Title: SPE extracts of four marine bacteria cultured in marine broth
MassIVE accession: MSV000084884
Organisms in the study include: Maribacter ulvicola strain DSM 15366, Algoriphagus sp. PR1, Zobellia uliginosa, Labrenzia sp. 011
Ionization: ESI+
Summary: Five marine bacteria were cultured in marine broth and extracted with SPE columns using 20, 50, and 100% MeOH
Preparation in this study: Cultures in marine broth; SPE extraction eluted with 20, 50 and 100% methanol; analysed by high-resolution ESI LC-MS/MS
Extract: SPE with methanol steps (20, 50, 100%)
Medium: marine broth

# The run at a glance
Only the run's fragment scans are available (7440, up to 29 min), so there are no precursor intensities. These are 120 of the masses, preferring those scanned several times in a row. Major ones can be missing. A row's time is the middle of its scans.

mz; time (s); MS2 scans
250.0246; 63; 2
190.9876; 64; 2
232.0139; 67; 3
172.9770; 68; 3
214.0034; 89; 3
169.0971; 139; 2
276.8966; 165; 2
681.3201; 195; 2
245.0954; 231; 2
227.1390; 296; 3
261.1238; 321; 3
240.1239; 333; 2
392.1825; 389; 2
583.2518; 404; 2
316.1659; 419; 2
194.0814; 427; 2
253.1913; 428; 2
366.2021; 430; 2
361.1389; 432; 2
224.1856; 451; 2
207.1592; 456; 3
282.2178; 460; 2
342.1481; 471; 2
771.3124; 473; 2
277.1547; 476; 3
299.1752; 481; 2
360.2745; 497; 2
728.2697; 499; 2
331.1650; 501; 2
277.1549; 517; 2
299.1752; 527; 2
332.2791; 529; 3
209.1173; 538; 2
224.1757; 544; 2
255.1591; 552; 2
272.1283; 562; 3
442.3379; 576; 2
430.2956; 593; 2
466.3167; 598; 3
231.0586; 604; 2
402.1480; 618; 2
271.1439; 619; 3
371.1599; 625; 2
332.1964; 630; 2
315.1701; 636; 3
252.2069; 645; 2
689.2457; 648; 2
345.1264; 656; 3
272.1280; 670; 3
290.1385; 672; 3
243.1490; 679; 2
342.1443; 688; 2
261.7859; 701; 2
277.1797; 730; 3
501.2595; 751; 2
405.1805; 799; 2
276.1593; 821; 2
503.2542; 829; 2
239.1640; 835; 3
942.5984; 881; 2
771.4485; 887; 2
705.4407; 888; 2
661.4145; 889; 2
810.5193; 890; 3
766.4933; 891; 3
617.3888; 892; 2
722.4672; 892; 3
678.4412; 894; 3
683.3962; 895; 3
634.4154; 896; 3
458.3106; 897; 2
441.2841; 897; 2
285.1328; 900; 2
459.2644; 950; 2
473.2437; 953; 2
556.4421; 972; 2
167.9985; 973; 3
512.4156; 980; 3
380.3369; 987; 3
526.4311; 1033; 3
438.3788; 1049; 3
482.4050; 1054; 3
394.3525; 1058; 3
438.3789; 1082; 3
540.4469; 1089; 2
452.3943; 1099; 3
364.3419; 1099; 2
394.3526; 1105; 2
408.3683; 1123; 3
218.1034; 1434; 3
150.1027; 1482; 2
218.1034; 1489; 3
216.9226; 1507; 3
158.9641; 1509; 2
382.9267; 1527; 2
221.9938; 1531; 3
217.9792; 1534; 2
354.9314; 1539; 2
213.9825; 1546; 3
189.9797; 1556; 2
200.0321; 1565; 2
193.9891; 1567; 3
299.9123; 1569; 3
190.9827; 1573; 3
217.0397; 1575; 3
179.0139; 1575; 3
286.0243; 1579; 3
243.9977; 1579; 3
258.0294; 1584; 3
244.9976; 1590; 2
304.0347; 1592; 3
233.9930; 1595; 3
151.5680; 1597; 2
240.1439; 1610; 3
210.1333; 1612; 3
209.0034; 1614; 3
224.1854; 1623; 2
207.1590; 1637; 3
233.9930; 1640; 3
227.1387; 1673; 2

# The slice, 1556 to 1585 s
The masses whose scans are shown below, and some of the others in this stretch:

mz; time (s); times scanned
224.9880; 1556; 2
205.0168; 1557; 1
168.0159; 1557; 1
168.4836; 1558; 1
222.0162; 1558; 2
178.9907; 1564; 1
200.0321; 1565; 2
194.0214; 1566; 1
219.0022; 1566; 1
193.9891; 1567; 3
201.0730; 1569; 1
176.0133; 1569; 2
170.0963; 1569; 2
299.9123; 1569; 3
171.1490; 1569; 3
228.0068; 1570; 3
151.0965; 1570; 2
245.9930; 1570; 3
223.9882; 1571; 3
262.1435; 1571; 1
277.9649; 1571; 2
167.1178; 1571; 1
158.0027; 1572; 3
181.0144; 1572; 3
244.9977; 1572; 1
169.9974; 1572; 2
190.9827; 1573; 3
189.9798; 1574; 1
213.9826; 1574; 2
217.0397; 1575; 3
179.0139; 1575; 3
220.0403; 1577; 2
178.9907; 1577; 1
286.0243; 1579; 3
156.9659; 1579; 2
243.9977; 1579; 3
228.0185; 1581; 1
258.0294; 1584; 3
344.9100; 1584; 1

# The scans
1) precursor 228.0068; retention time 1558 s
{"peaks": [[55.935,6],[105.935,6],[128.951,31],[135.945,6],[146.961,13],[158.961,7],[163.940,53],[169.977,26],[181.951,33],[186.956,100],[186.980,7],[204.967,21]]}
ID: Likely inorganic or metal-containing ion.

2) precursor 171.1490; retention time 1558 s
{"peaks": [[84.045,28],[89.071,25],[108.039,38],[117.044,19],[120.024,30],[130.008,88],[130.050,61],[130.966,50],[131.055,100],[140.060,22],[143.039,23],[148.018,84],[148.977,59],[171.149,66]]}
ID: Ion formula probably C9H19N2O+. This spectrum alone may not be enough to confirm it. Some main peaks are unassigned, so the spectrum may be mixed.

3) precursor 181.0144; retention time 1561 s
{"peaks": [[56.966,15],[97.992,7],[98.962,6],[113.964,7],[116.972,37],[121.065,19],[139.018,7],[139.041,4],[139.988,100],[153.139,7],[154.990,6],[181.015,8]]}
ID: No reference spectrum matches. No formula scored well.

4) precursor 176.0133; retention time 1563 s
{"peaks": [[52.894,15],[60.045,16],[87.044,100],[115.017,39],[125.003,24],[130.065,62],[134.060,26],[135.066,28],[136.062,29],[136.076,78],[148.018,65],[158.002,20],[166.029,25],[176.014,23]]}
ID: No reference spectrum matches. No formula scored well. Precursor loses H2O to 158.002, CO to 148.018. Small ions: 60.045 C2H6NO+.

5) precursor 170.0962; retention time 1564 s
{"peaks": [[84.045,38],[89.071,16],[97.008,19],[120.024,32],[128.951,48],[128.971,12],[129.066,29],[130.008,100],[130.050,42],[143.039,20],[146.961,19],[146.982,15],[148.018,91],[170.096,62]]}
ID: Ion formula probably C12H12N+. This spectrum alone may not be enough to confirm it. Some main peaks are unassigned, so the spectrum may be mixed.

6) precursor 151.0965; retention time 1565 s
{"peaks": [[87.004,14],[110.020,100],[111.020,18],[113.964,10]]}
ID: Ion formula probably C6H15O4+. Some main peaks are unassigned, so the spectrum may be mixed.

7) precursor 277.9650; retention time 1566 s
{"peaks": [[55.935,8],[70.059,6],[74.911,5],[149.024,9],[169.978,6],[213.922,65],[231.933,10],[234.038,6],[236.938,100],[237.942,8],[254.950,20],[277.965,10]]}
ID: Ion formula probably C9H6NNaO4PS+.

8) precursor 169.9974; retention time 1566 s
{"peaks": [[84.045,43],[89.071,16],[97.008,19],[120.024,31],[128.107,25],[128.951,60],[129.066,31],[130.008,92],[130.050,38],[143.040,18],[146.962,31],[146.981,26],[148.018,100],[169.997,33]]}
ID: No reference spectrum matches. No formula scored well.

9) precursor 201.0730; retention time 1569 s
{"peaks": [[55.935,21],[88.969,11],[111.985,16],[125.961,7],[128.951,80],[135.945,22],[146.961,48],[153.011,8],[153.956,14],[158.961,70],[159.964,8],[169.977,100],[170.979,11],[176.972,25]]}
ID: Likely inorganic or metal-containing ion.

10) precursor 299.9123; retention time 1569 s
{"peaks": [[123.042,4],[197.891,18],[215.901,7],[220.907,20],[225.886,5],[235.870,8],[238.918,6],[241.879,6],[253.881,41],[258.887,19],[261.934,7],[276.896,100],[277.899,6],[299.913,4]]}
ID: Likely inorganic or metal-containing ion.

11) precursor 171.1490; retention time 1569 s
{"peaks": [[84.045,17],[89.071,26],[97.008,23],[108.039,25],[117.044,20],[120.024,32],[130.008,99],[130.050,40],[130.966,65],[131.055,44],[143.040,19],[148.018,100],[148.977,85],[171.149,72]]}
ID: Ion formula probably C9H19N2O+. This spectrum alone may not be enough to confirm it. Some main peaks are unassigned, so the spectrum may be mixed.

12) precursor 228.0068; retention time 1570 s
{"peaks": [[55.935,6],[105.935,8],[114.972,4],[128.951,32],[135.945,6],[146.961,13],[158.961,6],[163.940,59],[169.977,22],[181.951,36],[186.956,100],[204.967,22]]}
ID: Likely inorganic or metal-containing ion.

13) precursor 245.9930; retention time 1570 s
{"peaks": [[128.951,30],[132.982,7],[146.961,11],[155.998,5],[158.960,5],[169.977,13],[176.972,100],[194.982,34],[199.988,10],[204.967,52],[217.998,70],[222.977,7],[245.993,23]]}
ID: Likely inorganic or metal-containing ion.

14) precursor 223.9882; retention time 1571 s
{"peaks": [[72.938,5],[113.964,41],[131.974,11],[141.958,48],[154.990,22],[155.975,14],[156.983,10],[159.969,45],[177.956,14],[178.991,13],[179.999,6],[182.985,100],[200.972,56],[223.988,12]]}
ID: Likely inorganic or metal-containing ion.

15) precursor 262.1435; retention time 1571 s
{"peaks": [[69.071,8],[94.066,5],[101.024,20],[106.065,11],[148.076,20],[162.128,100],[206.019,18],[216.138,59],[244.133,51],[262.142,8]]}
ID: Ion C15H20NO3+, likely [M+H]+ of C15H19NO3; structure open.
Annotated peaks: 262.142 precursor; 244.133 C15H18NO2+; 216.138 C14H18NO+; 162.128 C11H16N+; 148.076 C9H10NO+; 106.065 C7H8N+; 101.024 C4H5O3+; 94.066 C6H8N+; 69.071 C5H9+

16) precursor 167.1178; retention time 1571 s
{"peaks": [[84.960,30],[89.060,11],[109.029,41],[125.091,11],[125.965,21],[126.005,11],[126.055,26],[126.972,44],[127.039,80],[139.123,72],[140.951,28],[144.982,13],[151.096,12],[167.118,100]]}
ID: Ion formula probably C9H15N2O+. This spectrum alone may not be enough to confirm it. Some main peaks are unassigned, so the spectrum may be mixed.

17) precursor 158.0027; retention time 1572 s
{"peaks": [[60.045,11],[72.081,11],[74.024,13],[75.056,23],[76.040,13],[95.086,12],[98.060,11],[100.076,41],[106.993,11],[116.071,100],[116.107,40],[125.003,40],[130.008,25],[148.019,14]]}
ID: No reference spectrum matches. No formula scored well. Precursor loses CO to 130.008.

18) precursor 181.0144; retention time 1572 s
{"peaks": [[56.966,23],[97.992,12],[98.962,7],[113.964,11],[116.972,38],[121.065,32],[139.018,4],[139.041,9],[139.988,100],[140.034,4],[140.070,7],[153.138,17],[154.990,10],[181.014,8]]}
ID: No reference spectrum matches. No formula scored well.

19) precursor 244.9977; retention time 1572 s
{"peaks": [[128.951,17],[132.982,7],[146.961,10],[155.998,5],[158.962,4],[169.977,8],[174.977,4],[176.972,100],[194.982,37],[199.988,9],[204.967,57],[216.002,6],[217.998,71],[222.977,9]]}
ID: Likely iron adduct ion: FeC7H11NO5+.

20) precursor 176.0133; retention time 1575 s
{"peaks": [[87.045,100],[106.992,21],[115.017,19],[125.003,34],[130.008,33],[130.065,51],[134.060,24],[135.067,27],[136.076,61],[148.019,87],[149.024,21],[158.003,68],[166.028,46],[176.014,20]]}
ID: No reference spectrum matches. No formula scored well. Precursor loses H2O to 158.003, CO to 148.019, CH2O2 to 130.008. Small ions: 87.045 C4H7O2+.

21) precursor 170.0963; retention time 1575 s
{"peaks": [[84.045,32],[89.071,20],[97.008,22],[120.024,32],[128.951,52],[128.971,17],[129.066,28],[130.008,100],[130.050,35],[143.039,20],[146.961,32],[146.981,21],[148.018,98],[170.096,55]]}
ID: Ion formula probably C12H12N+. This spectrum alone may not be enough to confirm it. Some main peaks are unassigned, so the spectrum may be mixed.

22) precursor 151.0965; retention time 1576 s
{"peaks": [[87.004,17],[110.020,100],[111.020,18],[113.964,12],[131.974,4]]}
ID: Ion formula probably C6H15O4+. Some main peaks are unassigned, so the spectrum may be mixed.

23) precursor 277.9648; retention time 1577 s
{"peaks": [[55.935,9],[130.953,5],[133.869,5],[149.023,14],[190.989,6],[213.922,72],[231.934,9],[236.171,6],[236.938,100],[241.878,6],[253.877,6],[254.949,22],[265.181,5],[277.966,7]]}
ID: Ion formula probably C9H6NNaO4PS+.

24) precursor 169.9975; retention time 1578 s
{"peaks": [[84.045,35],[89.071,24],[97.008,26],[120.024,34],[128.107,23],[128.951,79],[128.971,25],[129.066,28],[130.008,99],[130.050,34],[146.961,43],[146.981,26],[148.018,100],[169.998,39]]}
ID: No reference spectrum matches. No formula scored well.

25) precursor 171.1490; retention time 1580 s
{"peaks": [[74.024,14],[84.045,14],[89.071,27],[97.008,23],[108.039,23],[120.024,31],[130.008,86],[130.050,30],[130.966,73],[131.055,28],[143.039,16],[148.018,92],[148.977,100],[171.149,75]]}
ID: Ion formula probably C9H19N2O+. This spectrum alone may not be enough to confirm it. Some main peaks are unassigned, so the spectrum may be mixed.

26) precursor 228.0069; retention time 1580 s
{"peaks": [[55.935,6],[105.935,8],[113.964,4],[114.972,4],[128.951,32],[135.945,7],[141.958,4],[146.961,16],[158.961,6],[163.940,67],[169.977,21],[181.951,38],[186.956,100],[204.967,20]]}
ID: Likely inorganic or metal-containing ion.

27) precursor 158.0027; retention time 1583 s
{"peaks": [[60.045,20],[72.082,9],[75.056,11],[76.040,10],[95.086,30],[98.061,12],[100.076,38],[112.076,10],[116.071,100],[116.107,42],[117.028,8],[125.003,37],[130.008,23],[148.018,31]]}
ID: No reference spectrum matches. No formula scored well. Precursor loses CO to 130.008.

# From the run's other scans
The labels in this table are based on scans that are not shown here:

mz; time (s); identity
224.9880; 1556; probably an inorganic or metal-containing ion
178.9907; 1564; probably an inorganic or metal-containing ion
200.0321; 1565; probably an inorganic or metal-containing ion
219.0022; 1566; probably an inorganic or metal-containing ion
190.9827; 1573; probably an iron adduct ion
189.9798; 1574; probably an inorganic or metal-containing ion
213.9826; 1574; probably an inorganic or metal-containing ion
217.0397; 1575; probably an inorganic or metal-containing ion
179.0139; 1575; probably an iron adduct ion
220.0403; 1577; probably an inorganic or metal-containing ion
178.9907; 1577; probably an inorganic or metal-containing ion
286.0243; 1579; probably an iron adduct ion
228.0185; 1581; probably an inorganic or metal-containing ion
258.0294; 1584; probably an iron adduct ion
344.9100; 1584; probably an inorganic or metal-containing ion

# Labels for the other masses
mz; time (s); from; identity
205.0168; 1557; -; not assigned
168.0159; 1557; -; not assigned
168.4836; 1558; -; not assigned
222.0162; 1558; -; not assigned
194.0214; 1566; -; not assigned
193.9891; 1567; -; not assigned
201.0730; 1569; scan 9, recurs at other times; probably an inorganic or metal-containing ion (perhaps background, or a peak's tail)
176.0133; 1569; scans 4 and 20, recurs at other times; not assigned (perhaps background, or a peak's tail)
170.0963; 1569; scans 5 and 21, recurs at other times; tentatively C12H12N+ (the spectrum may be mixed) (perhaps background, or a peak's tail)
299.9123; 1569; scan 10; probably an inorganic or metal-containing ion
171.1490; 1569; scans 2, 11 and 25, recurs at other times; tentatively C9H19N2O+ (the spectrum may be mixed) (perhaps background, or a peak's tail)
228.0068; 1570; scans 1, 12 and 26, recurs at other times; probably an inorganic or metal-containing ion (perhaps background, or a peak's tail)
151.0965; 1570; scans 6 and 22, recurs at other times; tentatively C6H15O4+ (the spectrum may be mixed) (perhaps background, or a peak's tail)
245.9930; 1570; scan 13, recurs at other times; probably an inorganic or metal-containing ion (perhaps background, or a peak's tail)
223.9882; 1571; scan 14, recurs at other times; probably an inorganic or metal-containing ion (perhaps background, or a peak's tail)
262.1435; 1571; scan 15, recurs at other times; probably C15H19NO3 [M+H]+ (perhaps background, or a peak's tail)
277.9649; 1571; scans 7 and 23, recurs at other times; tentatively C9H6NNaO4PS+ (perhaps background, or a peak's tail)
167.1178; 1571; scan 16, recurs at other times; tentatively C9H15N2O+ (the spectrum may be mixed) (perhaps background, or a peak's tail)
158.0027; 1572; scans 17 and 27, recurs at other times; not assigned (perhaps background, or a peak's tail)
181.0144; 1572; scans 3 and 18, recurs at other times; not assigned (perhaps background, or a peak's tail)
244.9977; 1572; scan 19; probably an iron adduct ion
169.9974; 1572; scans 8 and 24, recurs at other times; not assigned (perhaps background, or a peak's tail)
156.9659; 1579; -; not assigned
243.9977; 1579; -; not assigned